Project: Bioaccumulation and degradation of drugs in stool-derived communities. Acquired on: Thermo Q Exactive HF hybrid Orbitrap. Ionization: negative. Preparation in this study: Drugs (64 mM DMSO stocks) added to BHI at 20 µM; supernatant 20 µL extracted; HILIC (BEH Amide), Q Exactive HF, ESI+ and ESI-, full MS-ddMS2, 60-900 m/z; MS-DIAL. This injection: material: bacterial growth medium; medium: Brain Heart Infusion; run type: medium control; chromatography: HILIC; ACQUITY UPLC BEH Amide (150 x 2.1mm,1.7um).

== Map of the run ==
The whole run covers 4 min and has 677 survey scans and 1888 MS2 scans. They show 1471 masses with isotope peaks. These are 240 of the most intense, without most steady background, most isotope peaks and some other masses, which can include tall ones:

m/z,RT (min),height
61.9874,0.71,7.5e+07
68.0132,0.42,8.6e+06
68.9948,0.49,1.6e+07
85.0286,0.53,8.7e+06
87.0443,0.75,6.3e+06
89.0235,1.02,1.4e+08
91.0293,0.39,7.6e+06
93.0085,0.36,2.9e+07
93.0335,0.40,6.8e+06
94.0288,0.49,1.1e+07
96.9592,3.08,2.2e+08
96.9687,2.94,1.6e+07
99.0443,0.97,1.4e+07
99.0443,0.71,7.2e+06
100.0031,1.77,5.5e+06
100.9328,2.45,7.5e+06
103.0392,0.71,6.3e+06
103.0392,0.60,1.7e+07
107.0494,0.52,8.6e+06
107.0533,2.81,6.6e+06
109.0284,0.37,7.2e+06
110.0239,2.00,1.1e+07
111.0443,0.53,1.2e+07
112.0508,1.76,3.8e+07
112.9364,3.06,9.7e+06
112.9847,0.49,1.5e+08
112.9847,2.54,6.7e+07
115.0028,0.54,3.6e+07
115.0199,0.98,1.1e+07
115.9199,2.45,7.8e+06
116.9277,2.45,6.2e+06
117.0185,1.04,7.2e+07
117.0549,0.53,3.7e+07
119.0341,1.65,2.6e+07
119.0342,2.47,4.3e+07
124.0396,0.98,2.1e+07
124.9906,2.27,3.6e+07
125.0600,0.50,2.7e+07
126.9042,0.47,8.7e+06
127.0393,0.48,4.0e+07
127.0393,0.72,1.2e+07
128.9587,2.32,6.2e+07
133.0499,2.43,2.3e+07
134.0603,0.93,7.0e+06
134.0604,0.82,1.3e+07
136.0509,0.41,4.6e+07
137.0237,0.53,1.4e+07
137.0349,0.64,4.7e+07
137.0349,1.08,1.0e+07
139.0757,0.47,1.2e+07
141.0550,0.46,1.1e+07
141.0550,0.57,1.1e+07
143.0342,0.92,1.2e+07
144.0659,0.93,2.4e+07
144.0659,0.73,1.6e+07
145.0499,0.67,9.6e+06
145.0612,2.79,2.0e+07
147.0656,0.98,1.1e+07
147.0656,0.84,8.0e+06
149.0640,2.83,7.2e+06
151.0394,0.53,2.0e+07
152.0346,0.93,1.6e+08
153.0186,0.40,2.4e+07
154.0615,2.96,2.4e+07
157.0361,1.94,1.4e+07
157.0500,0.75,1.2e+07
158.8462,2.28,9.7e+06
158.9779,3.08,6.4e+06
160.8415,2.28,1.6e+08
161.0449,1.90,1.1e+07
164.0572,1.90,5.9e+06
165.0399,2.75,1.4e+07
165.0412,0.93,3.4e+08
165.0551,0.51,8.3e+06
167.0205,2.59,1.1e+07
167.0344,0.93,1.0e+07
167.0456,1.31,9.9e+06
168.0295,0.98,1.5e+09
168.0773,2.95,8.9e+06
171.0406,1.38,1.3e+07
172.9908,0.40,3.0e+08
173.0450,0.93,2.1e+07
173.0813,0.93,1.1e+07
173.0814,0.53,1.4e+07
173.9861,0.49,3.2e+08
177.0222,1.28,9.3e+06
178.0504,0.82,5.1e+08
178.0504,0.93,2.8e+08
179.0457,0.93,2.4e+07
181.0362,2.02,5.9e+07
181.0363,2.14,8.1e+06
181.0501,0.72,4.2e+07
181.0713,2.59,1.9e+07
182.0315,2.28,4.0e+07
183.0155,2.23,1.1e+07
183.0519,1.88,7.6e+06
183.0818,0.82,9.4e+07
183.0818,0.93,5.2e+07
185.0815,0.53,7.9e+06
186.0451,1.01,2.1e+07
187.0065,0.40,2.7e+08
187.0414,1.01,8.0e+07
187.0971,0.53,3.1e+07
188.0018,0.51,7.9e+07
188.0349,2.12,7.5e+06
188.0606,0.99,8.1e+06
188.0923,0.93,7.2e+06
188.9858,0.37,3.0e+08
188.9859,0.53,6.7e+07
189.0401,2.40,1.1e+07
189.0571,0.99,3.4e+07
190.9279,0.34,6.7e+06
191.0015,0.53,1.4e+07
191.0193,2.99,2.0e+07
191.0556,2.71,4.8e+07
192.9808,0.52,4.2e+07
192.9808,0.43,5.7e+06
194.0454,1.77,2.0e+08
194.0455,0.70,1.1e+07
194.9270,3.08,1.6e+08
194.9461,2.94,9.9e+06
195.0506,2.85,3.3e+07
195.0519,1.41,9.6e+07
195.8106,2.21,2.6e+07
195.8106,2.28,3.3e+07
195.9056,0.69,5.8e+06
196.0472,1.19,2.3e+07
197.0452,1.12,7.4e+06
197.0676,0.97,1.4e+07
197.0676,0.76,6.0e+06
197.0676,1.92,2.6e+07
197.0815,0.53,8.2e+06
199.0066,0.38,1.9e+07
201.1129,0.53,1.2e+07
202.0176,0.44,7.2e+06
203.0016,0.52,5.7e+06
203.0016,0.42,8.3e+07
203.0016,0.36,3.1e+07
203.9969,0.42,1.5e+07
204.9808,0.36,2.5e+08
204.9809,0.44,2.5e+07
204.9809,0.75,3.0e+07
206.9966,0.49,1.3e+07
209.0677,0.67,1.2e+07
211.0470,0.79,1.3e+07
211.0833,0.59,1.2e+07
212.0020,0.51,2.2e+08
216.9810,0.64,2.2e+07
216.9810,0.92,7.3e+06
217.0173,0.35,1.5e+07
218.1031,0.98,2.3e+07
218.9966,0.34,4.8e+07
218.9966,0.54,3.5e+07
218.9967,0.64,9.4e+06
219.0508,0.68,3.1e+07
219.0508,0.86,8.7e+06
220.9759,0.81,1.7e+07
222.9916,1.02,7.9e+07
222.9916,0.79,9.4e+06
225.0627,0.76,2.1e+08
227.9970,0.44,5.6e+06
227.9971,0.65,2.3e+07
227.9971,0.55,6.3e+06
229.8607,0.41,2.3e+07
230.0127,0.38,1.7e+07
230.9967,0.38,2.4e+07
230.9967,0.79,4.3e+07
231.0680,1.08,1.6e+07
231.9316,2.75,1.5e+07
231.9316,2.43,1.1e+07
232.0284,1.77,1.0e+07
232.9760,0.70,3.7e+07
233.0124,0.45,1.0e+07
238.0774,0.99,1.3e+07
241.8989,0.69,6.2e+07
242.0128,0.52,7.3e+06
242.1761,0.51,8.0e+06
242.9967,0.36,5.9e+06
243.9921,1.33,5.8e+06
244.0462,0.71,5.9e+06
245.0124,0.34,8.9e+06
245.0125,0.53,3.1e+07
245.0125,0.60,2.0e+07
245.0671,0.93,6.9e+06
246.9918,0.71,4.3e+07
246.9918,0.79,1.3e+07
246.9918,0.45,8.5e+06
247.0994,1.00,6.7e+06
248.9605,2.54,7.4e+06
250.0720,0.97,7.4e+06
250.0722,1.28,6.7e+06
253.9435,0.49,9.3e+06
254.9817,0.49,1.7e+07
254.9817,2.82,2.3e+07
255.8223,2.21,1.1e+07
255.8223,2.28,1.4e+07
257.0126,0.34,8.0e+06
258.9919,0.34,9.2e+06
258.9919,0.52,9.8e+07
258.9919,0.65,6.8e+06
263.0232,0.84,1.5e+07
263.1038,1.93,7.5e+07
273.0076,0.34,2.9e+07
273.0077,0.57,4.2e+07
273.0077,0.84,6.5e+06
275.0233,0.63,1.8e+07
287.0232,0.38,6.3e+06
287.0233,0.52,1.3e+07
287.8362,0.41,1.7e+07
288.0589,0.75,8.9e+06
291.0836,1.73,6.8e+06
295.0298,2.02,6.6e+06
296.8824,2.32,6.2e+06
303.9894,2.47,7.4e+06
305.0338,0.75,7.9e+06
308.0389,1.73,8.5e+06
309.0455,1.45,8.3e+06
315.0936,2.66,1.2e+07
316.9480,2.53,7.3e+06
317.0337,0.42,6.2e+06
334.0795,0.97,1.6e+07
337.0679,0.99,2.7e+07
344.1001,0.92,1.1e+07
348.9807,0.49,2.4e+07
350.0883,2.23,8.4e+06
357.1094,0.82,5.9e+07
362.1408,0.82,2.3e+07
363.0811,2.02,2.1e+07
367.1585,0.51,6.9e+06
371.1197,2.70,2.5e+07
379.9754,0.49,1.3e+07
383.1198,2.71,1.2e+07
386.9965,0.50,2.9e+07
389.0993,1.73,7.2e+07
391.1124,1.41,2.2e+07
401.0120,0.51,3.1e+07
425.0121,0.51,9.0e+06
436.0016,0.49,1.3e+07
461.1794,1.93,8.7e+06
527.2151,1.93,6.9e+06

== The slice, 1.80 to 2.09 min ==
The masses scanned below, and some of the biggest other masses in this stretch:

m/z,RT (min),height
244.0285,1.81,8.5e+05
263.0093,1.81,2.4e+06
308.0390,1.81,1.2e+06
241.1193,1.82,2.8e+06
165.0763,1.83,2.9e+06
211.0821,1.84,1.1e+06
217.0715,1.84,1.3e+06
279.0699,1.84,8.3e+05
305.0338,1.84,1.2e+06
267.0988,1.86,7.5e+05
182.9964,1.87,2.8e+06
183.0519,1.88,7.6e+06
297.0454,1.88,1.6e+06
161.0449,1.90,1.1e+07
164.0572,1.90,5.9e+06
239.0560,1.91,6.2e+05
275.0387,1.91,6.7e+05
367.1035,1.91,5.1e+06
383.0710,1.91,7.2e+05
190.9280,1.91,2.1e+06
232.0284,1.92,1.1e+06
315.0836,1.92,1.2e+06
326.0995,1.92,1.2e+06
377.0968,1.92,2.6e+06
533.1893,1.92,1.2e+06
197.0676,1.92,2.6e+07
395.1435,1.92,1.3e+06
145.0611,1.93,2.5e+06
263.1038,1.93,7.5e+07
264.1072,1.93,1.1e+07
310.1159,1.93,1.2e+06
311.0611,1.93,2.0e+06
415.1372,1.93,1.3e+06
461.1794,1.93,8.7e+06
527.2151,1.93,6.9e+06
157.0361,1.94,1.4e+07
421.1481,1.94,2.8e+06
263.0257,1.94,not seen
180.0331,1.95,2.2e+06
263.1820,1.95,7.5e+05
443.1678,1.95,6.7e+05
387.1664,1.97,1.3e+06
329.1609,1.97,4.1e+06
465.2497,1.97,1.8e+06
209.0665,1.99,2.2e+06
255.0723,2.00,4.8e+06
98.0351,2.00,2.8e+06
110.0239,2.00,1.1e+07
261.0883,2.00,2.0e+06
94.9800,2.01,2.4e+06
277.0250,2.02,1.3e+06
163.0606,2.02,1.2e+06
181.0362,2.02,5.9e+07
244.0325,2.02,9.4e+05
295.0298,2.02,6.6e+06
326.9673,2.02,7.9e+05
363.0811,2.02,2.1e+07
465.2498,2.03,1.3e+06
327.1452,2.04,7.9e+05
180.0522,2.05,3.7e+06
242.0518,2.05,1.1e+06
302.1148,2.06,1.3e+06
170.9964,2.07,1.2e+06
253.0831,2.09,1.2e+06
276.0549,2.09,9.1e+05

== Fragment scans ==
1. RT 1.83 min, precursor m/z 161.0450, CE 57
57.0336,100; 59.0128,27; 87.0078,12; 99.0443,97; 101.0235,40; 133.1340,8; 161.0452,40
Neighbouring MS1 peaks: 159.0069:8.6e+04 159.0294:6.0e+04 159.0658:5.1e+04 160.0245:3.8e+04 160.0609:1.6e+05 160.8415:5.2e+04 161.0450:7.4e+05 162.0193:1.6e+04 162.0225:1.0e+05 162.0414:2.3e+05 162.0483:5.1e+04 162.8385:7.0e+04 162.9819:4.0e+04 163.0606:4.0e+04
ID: Composition C6H9O5-; not identified further.
Annotated peaks:
  57.0336 C3H5O-
  59.0128 C2H3O2-
  87.0078 C3H3O3- (loss of C3H6O2)
  99.0443 C5H7O2- (loss of CH2O3)
  101.0235 C4H5O3- (loss of C2H4O2)
  161.0452 C6H9O5- precursor

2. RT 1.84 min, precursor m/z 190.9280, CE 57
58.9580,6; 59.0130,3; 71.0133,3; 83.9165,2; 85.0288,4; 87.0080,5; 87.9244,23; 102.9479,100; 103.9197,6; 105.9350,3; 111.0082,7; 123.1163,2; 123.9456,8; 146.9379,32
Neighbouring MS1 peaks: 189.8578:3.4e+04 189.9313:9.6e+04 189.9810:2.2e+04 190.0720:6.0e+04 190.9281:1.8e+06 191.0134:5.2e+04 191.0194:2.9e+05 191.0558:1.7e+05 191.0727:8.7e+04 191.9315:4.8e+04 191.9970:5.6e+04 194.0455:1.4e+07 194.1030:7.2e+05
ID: Reads as inorganic or metal-containing ion.

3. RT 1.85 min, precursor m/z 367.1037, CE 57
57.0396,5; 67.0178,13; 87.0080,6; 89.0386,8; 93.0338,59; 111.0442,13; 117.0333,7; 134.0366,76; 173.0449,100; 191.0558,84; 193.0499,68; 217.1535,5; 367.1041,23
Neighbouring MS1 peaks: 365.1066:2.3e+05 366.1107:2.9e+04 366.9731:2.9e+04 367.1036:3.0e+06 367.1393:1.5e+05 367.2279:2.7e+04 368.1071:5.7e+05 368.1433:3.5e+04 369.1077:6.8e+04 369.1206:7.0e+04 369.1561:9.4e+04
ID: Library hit: 3-O-Feruloylquinic acid; C17H20O9; [M-H]-; COc1cc(C=CC(=O)OC2CC(O)(C(=O)O)CC(O)C2O)ccc1O. Alternative with the same formula: 4-Feruloylquinic acid (COc1cc(C=CC(=O)OC2C(O)CC(O)(C(=O)O)CC2O)ccc1O).
Annotated peaks:
  67.0178 C4H3O-
  87.0080 C3H3O3-
  93.0338 C6H5O-
  111.0442 C6H7O2-
  117.0333 C8H5O-
  173.0449 C7H9O5-
  191.0558 C7H11O6-
  193.0499 C10H9O4-
  367.1041 C17H19O9- precursor

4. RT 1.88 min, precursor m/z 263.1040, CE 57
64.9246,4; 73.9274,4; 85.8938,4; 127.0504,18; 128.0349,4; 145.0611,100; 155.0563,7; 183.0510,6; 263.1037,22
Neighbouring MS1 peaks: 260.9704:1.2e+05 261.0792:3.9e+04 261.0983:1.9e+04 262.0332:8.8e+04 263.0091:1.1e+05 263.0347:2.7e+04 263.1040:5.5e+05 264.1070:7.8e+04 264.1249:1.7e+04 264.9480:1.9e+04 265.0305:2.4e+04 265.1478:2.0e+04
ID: Likely Phenylacetylglutamine, NC(=O)CCC(NC(=O)Cc1ccccc1)C(=O)O (C13H16N2O4, [M-H]-). Likely class: Carboxylic acids and derivatives.
Ranked candidates for C13H16N2O4 [M-H]-:
  Phenylacetylglutamine, NC(=O)CCC(NC(=O)Cc1ccccc1)C(=O)O 80%
  none of these 20%
Annotated peaks:
  127.0504 C5H7N2O2-
  145.0611 C5H9N2O3- (*NC(CCC(N)=O)C(=O)O)
  263.1037 C13H15N2O4- precursor

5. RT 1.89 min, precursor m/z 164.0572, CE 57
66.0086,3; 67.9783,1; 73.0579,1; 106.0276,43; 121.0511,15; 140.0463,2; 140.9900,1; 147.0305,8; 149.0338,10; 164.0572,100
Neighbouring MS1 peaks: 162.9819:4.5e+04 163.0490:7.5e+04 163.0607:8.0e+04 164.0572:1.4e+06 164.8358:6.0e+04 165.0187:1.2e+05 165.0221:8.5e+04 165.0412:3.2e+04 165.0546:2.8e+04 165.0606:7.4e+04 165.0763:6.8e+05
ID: Ion C6H6N5O-, likely [M-H]- of C6H7N5O; structure open.
Ranked candidates for C6H7N5O [M-H]-:
  7-MeG, Cn1cnc2nc(N)nc(O)c21 49%
  9-Methylguanine, Cn1cnc2c(O)nc(N)nc21 6%
  3-Methyl-guanine, Cn1c(N)nc(=O)c2[nH]cnc21 4%
  none of these 41%
Annotated peaks:
  121.0511 C5H5N4- (loss of HNCO)
  164.0572 C6H6N5O- precursor

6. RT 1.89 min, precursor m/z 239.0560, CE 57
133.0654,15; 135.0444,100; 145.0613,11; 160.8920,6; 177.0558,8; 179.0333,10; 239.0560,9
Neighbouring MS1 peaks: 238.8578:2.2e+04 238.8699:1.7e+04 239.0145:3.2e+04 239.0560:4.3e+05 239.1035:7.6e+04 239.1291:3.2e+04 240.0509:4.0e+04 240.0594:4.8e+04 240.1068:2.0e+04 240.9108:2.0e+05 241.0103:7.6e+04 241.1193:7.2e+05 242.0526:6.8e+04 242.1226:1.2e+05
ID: Composition C11H11O6-; not identified further.
Annotated peaks:
  133.0654 C9H9O-
  135.0444 C8H7O2-
  177.0558 C10H9O3- (loss of CH2O3)
  179.0333 C9H7O4- (loss of C2H4O2)
  239.0560 C11H11O6- precursor

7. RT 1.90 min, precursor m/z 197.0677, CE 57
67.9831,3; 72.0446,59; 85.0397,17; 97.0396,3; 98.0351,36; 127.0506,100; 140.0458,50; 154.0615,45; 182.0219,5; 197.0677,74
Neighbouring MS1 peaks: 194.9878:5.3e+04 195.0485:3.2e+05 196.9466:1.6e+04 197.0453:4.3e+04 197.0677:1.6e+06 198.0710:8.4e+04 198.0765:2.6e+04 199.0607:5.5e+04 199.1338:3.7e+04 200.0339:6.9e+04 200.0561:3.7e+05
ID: [M-H]-, C7H10N4O3, CC(=O)Nc1c(N)[nH]c(=O)n(C)c1=O, 5-Acetylamino-6-amino-3-methyluracil [level 2].
Annotated peaks:
  72.0446 C3H6NO-
  85.0397 C3H5N2O-
  97.0396 C4H5N2O-
  98.0351 C3H4N3O- (loss of C4H5NO2)
  127.0506 C5H7N2O2- (loss of C2H2N2O)
  140.0458 C5H6N3O2- (*c1c(N)[nH]c(=O)n(C)c1=O)
  154.0615 C6H8N3O2- (loss of HNCO)
  197.0677 C7H9N4O3- precursor

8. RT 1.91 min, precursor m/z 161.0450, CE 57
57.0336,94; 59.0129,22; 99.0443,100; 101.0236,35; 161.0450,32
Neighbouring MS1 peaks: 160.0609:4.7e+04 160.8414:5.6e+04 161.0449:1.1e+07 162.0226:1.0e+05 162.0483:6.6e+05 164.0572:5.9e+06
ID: Composition C6H9O5-; not identified further. Likely class: Fatty Acyls.
Annotated peaks:
  57.0336 C3H5O-
  59.0129 C2H3O2-
  99.0443 C5H7O2- (loss of CH2O3)
  101.0236 C4H5O3- (loss of C2H4O2)
  161.0450 C6H9O5- precursor

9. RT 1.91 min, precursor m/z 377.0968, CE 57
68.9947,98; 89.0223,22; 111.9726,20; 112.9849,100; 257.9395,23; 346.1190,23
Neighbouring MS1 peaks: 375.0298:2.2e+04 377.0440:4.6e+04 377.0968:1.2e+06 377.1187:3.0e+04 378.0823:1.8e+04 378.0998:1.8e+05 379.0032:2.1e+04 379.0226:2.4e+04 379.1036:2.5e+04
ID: Elutes with scan 4, and the two masses fit one molecule, C13H16N2O4, as [M-H]- there and [M+CF3COO]- here. That would make the ion C15H16F3N2O6-.
Annotated peaks:
  68.9947 CF3-
  89.0223 C3H5O3-
  112.9849 C2F3O2-

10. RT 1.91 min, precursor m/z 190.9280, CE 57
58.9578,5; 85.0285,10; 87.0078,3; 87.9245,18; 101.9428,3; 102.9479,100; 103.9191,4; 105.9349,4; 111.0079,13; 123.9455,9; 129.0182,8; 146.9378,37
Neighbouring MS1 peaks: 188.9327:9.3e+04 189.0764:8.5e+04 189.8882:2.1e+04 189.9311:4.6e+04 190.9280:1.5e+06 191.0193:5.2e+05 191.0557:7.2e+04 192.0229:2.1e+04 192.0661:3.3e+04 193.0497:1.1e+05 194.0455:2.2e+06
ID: Reads as inorganic or metal-containing ion.

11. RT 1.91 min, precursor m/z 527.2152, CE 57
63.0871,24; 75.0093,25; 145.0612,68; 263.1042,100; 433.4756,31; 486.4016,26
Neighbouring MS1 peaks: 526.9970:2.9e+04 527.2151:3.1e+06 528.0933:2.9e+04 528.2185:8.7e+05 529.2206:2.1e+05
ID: Appears at about the same time as scan 4, and the two masses fit one molecule, C13H16N2O4, as [M-H]- there and [2M-H]- here. The ion is then C26H31N4O8-.
Annotated peaks:
  75.0093 C2H3O3-
  145.0612 C5H9N2O3-

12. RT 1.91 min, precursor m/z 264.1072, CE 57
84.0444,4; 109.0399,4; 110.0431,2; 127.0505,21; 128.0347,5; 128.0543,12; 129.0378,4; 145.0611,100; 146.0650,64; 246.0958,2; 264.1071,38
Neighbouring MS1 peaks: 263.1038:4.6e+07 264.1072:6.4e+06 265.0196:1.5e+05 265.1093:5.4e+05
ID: Ion formula probably C11H14N5O3-. Another ion of the same compound would help confirm this.
Annotated peaks:
  109.0399 C5H5N2O-
  127.0505 C5H7N2O2-
  128.0347 C5H6NO3-
  145.0611 C5H9N2O3-
  264.1071 C11H14N5O3- precursor

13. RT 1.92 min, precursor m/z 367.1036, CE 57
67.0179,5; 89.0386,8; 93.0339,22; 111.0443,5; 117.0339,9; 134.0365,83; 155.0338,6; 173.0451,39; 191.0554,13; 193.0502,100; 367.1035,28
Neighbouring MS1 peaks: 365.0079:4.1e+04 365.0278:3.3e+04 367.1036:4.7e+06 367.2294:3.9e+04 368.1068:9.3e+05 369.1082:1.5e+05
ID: C17H20O9, seen as [M-H]-. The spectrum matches 3-O-Feruloylquinic acid, COc1cc(C=CC(=O)OC2CC(O)(C(=O)O)CC(O)C2O)ccc1O (MSI level 2).
Annotated peaks:
  89.0386 C7H5-
  93.0339 C6H5O-
  111.0443 C6H7O2-
  117.0339 C8H5O-
  155.0338 C7H7O4-
  173.0451 C7H9O5- (*C1CC(O)(C(=O)O)CC(O)C1O)
  191.0554 C7H11O6- quinate
  193.0502 C10H9O4- (*OC(=O)C=Cc1ccc(O)c(OC)c1)
  367.1035 C17H19O9- precursor

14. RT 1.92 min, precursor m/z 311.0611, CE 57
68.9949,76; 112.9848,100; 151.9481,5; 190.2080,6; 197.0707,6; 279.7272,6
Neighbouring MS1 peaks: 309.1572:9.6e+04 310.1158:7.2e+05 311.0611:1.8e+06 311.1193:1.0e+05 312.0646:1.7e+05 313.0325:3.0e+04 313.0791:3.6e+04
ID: Appears at about the same time as scan 7, and the two masses fit one molecule, C7H10N4O3, as [M-H]- there and [M+CF3COO]- here. Likely 5-Acetylamino-6-amino-3-methyluracil, CC(=O)Nc1c(N)[nH]c(=O)n(C)c1=O (C7H10N4O3, [M+CF3COO]-). Another ion of the same compound would help confirm this.
Annotated peaks:
  68.9949 CF3-
  112.9848 C2F3O2-

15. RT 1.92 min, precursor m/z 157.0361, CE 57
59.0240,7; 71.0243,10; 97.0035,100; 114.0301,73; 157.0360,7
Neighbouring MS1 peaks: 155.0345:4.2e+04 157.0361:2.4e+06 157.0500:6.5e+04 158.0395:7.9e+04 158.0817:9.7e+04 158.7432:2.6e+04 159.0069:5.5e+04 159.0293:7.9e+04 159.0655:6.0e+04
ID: Best structure, with high confidence: Allantoin, NC(=O)NC1N=C(O)N=C1O (C4H6N4O3, [M-H]-).
Ranked candidates for C4H6N4O3 [M-H]-:
  Allantoin, NC(=O)NC1N=C(O)N=C1O 96%
  none of these 4%
Annotated peaks:
  71.0243 C2H3N2O- (loss of C2H2N2O2)
  97.0035 C3HN2O2- (loss of CH4N2O)
  114.0301 C3H4N3O2- (loss of HNCO)
  157.0360 C4H5N4O3- precursor

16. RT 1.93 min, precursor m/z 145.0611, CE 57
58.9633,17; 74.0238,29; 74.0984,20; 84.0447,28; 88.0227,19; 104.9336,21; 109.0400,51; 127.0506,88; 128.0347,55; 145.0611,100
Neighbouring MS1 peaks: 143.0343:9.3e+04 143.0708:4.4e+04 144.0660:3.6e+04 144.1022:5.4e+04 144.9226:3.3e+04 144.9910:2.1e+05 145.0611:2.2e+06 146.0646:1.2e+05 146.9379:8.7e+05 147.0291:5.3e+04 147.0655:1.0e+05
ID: Elutes with scan 4, which has this ion among its fragments, so it may be a piece formed before the scan. Going by this scan only: Likely Glutamine, NC(=O)CCC(N)C(=O)O (C5H10N2O3, [M-H]-). Likely class: Carboxylic acids and derivatives.
Ranked candidates for C5H10N2O3 [M-H]-:
  Glutamine, NC(=O)CCC(N)C(=O)O 84%
  none of these 16%
Annotated peaks:
  74.0238 C2H4NO2- glycinate
  84.0447 C4H6NO- (loss of CH3NO2)
  109.0400 C5H5N2O- (loss of 2 H2O)
  127.0506 C5H7N2O2- (loss of H2O)
  128.0347 C5H6NO3- (loss of NH3)
  145.0611 C5H9N2O3- precursor

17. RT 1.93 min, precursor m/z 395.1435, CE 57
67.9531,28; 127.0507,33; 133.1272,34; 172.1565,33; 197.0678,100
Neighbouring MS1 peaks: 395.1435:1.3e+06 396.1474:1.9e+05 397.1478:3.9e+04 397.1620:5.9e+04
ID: Comes out with scan 7, and the two masses fit one molecule, C7H10N4O3, as [M-H]- there and [2M-H]- here. That would make the ion C14H19N8O6-.
Annotated peaks:
  127.0507 C5H7N2O2-
  197.0678 C7H9N4O3-

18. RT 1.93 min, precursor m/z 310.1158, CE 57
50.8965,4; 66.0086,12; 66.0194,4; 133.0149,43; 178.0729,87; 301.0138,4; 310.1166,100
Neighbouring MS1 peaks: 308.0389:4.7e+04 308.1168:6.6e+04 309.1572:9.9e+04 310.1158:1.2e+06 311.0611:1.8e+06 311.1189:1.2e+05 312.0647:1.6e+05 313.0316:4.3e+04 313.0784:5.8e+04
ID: Composition C12H16N5O5-; not identified further.
Annotated peaks:
  178.0729 C7H8N5O-
  310.1166 C12H16N5O5- precursor

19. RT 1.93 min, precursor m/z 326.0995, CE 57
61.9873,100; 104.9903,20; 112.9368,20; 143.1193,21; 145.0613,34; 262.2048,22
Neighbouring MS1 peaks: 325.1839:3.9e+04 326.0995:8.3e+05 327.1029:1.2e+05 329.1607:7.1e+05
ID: Elutes with scan 4, and together they fit one molecule, C13H16N2O4, as [M-H]- there and [M+NO3]- here. Without that clue: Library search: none. Candidate ion formulas, none certain: C13H16N3O7- 0.36.

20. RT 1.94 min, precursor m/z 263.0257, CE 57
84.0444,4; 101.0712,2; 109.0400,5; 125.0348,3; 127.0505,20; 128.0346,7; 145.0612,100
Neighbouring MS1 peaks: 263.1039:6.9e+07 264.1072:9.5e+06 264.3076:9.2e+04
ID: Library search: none. Candidate ion formulas, none certain: C8H12N2O4PS- 0.09.

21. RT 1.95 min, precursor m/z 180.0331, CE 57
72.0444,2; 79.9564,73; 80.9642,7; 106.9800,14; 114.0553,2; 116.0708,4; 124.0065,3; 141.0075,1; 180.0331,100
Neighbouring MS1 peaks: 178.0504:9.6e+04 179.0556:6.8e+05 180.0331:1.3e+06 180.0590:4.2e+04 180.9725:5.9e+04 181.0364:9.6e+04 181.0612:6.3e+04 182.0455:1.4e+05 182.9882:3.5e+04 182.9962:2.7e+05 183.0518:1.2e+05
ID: Reads as inorganic or metal-containing ion.

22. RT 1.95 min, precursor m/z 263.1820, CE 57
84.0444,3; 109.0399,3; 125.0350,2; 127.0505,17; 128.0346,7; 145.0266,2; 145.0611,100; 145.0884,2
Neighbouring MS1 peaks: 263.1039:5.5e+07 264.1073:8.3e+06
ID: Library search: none. Formula: undetermined. The spectrum may be mixed.

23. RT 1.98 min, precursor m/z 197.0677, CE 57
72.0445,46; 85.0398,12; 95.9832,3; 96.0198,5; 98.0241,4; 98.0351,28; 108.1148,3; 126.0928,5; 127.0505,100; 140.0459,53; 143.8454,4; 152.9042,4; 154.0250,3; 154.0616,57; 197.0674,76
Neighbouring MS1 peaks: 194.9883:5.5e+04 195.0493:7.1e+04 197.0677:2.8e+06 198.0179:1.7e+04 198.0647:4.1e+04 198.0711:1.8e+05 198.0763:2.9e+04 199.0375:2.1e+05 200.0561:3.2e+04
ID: Putatively 5-Acetylamino-6-amino-3-methyluracil (C7H10N4O3, [M-H]-): CC(=O)Nc1c(N)[nH]c(=O)n(C)c1=O.
Annotated peaks:
  72.0445 C3H6NO-
  85.0398 C3H5N2O-
  98.0351 C3H4N3O- (loss of C4H5NO2)
  127.0505 C5H7N2O2- (loss of C2H2N2O)
  140.0459 C5H6N3O2- (*c1c(N)[nH]c(=O)n(C)c1=O)
  154.0616 C6H8N3O2- (loss of HNCO)
  197.0674 C7H9N4O3- precursor

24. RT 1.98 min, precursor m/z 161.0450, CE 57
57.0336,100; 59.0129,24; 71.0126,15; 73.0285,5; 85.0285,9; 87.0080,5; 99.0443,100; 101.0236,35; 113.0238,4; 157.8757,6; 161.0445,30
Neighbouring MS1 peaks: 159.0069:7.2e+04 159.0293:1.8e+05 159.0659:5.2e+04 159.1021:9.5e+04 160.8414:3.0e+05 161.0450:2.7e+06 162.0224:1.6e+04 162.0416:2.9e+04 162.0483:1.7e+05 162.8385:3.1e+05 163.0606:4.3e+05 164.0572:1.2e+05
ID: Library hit: Meglutol; C6H10O5; [M-H]-; O=C(O)CC(C)(O)CC(=O)O.
Annotated peaks:
  57.0336 C3H5O-
  59.0129 C2H3O2- acetate or sugar cross-ring ion
  73.0285 C3H5O2- (loss of C3H4O3)
  99.0443 C5H7O2- (loss of CH2O3)
  101.0236 C4H5O3- (*C(C)(O)CC(=O)O)
  161.0445 C6H9O5- precursor

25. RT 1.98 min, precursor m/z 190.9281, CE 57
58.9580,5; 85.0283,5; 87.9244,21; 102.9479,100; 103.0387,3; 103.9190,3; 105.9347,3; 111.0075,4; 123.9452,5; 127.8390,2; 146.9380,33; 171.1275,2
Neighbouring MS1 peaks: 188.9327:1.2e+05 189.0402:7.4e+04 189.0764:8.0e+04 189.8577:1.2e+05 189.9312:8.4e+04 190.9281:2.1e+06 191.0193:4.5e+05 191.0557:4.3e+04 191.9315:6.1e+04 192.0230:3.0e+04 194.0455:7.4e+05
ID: Reads as inorganic or metal-containing ion.

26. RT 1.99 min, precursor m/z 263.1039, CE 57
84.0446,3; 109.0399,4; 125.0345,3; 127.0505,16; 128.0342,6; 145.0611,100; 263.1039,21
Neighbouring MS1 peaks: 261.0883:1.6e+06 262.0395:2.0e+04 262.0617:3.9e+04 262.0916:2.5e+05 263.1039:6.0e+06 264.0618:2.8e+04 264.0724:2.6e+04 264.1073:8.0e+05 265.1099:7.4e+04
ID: Level 2: Phenylacetylglutamine | C13H16N2O4 | [M-H]- | NC(=O)CCC(NC(=O)Cc1ccccc1)C(=O)O.
Annotated peaks:
  84.0446 C4H6NO-
  109.0399 C5H5N2O-
  125.0345 C5H5N2O2-
  127.0505 C5H7N2O2-
  128.0342 C5H6NO3- (*C(CCC(N)=O)C(=O)O)
  145.0611 C5H9N2O3- (*NC(CCC(N)=O)C(=O)O)
  263.1039 C13H15N2O4- precursor

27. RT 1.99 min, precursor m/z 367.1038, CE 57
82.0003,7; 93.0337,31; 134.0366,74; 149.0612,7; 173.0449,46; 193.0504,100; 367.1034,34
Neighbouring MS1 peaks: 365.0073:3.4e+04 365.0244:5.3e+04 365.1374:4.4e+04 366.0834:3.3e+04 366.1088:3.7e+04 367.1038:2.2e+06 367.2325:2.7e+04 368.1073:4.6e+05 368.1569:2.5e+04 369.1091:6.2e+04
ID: C17H20O9, seen as [M-H]-. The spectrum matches 3-O-Feruloylquinic acid, COc1cc(C=CC(=O)OC2CC(O)(C(=O)O)CC(O)C2O)ccc1O (MSI level 2).
Annotated peaks:
  93.0337 C6H5O-
  149.0612 C9H9O2- (*C=Cc1ccc(O)c(OC)c1)
  173.0449 C7H9O5- (*C1CC(O)(C(=O)O)CC(O)C1O)
  193.0504 C10H9O4- (*OC(=O)C=Cc1ccc(O)c(OC)c1)
  367.1034 C17H19O9- precursor

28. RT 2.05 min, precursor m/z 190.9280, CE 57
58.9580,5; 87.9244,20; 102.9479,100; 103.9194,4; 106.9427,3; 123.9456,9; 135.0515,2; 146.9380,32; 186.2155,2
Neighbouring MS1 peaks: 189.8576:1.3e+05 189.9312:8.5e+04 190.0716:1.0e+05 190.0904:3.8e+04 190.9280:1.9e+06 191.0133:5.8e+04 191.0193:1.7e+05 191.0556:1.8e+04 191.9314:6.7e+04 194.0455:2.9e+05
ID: Reads as inorganic or metal-containing ion.

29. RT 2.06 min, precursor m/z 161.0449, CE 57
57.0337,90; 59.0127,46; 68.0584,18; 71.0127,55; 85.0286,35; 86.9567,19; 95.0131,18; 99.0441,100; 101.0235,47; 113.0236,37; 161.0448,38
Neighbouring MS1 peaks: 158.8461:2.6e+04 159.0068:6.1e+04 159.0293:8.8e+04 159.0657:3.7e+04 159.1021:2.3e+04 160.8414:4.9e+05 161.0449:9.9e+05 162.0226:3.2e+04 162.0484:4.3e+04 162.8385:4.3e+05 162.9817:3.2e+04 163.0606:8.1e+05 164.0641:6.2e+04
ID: Composition C6H9O5-; not identified further.
Annotated peaks:
  57.0337 C3H5O-
  59.0127 C2H3O2-
  71.0127 C3H3O2- (loss of C3H6O3)
  85.0286 C4H5O2- (loss of C2H4O3)
  95.0131 C5H3O2-
  99.0441 C5H7O2- (loss of CH2O3)
  101.0235 C4H5O3- (loss of C2H4O2)
  113.0236 C5H5O3- (loss of CH4O2)
  161.0448 C6H9O5- precursor

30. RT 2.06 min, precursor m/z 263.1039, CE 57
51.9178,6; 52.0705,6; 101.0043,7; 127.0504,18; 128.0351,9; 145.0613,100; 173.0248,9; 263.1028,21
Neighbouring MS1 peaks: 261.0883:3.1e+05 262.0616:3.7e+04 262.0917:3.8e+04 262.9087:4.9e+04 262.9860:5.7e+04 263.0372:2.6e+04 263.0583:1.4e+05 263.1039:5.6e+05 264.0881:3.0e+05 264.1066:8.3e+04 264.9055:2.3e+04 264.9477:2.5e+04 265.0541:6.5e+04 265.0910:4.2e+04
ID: Likely Phenylacetylglutamine, NC(=O)CCC(NC(=O)Cc1ccccc1)C(=O)O (C13H16N2O4, [M-H]-).
Ranked candidates for C13H16N2O4 [M-H]-:
  Phenylacetylglutamine, NC(=O)CCC(NC(=O)Cc1ccccc1)C(=O)O 80%
  none of these 20%
Annotated peaks:
  127.0504 C5H7N2O2-
  128.0351 C5H6NO3- (*C(CCC(N)=O)C(=O)O)
  145.0613 C5H9N2O3- (*NC(CCC(N)=O)C(=O)O)
  263.1028 C13H15N2O4- precursor

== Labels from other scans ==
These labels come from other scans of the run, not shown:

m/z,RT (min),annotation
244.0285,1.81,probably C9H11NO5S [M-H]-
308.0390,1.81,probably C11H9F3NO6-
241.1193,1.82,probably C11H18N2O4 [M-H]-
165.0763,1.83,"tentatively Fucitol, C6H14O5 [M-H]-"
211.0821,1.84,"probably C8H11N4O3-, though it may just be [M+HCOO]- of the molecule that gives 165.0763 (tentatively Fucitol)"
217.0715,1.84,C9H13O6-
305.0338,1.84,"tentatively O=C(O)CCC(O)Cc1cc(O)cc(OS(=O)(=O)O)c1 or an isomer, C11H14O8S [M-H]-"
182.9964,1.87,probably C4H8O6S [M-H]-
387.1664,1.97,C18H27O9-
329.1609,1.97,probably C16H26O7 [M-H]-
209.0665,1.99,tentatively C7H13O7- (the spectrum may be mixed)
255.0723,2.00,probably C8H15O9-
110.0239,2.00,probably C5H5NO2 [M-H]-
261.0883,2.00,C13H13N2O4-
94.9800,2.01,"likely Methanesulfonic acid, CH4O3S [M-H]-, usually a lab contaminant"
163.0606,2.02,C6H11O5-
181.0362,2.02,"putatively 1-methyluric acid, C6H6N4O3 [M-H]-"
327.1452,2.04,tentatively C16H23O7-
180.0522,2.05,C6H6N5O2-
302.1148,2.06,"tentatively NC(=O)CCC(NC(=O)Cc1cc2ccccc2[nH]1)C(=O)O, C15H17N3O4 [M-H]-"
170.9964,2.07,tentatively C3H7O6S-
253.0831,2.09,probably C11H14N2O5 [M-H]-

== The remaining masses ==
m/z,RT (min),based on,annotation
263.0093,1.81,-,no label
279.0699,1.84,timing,probably [M+CF3COO]- of the molecule that gives 165.0763 (tentatively Fucitol)
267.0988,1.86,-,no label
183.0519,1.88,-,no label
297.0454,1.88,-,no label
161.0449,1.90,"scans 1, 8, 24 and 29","putatively Meglutol, C6H10O5 [M-H]-"
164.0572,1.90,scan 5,probably C6H7N5O [M-H]-
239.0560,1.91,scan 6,C11H11O6-
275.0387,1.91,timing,probably [M+CF3COO]- of the molecule that gives 161.0449 (putatively Meglutol)
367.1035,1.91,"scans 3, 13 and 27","putatively 3-O-Feruloylquinic acid or an isomer, C17H20O9 [M-H]-"
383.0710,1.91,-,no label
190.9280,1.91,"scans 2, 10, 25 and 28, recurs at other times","probably an inorganic or metal-containing ion (perhaps background, or a peak's tail)"
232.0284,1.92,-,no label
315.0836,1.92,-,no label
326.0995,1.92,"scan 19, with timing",probably [M+NO3]- of the molecule that gives 263.1038 (likely Phenylacetylglutamine)
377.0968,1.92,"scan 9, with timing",probably [M+CF3COO]- of the molecule that gives 263.1038 (likely Phenylacetylglutamine)
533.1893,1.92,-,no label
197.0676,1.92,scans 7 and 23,"putatively 5-Acetylamino-6-amino-3-methyluracil, C7H10N4O3 [M-H]-"
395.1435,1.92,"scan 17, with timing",probably [2M-H]- of the molecule that gives 197.0676 (putatively 5-Acetylamino-6-amino-3-methyluracil)
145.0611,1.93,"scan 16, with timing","likely Glutamine, C5H10N2O3 [M-H]-, though it may just be an in-source fragment of the molecule that gives 263.1038 (likely Phenylacetylglutamine)"
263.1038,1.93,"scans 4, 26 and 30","likely Phenylacetylglutamine, C13H16N2O4 [M-H]-"
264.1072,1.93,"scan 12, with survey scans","probably an isotope peak of 263.1038, and not the ion that its scan alone suggests"
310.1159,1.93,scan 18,C12H16N5O5-
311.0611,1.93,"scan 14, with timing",probably [M+CF3COO]- of the molecule that gives 197.0676 (putatively 5-Acetylamino-6-amino-3-methyluracil)
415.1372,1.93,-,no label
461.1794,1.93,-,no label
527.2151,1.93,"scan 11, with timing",probably [2M-H]- of the molecule that gives 263.1038 (likely Phenylacetylglutamine)
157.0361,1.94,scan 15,"Allantoin, C4H6N4O3 [M-H]-"
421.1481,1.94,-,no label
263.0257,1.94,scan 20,no label
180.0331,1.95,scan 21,probably an inorganic or metal-containing ion
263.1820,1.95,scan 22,no label
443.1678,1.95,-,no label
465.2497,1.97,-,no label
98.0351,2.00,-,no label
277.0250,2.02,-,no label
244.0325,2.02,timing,probably [M+NO3]- of the molecule that gives 181.0362 (putatively 1-methyluric acid)
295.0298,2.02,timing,probably [M+CF3COO]- of the molecule that gives 181.0362 (putatively 1-methyluric acid)
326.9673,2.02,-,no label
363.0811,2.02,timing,probably [2M-H]- of the molecule that gives 181.0362 (putatively 1-methyluric acid)
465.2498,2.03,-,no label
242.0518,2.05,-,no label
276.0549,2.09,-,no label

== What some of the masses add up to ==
- At 1.83 min, 2 masses probably come from one molecule, tentatively Fucitol (C6H14O5): 165.0763 [M-H]- and 279.0699 [M+CF3COO]-.
- At 1.90 min, 2 masses probably come from one molecule, putatively Meglutol (C6H10O5): 161.0449 [M-H]- and 275.0387 [M+CF3COO]-.
- At 1.92 min, 3 masses probably come from one molecule, putatively 5-Acetylamino-6-amino-3-methyluracil (C7H10N4O3): 197.0676 [M-H]-, 311.0611 [M+CF3COO]- and 395.1435 [2M-H]-.
- At 1.93 min, 4 masses probably come from one molecule, likely Phenylacetylglutamine (C13H16N2O4): 263.1038 [M-H]-, 326.0995 [M+NO3]-, 377.0968 [M+CF3COO]- and 527.2151 [2M-H]-.
- At 2.02 min, 4 masses probably come from one molecule, putatively 1-methyluric acid (C6H6N4O3): 181.0362 [M-H]-, 244.0325 [M+NO3]-, 295.0298 [M+CF3COO]- and 363.0811 [2M-H]-.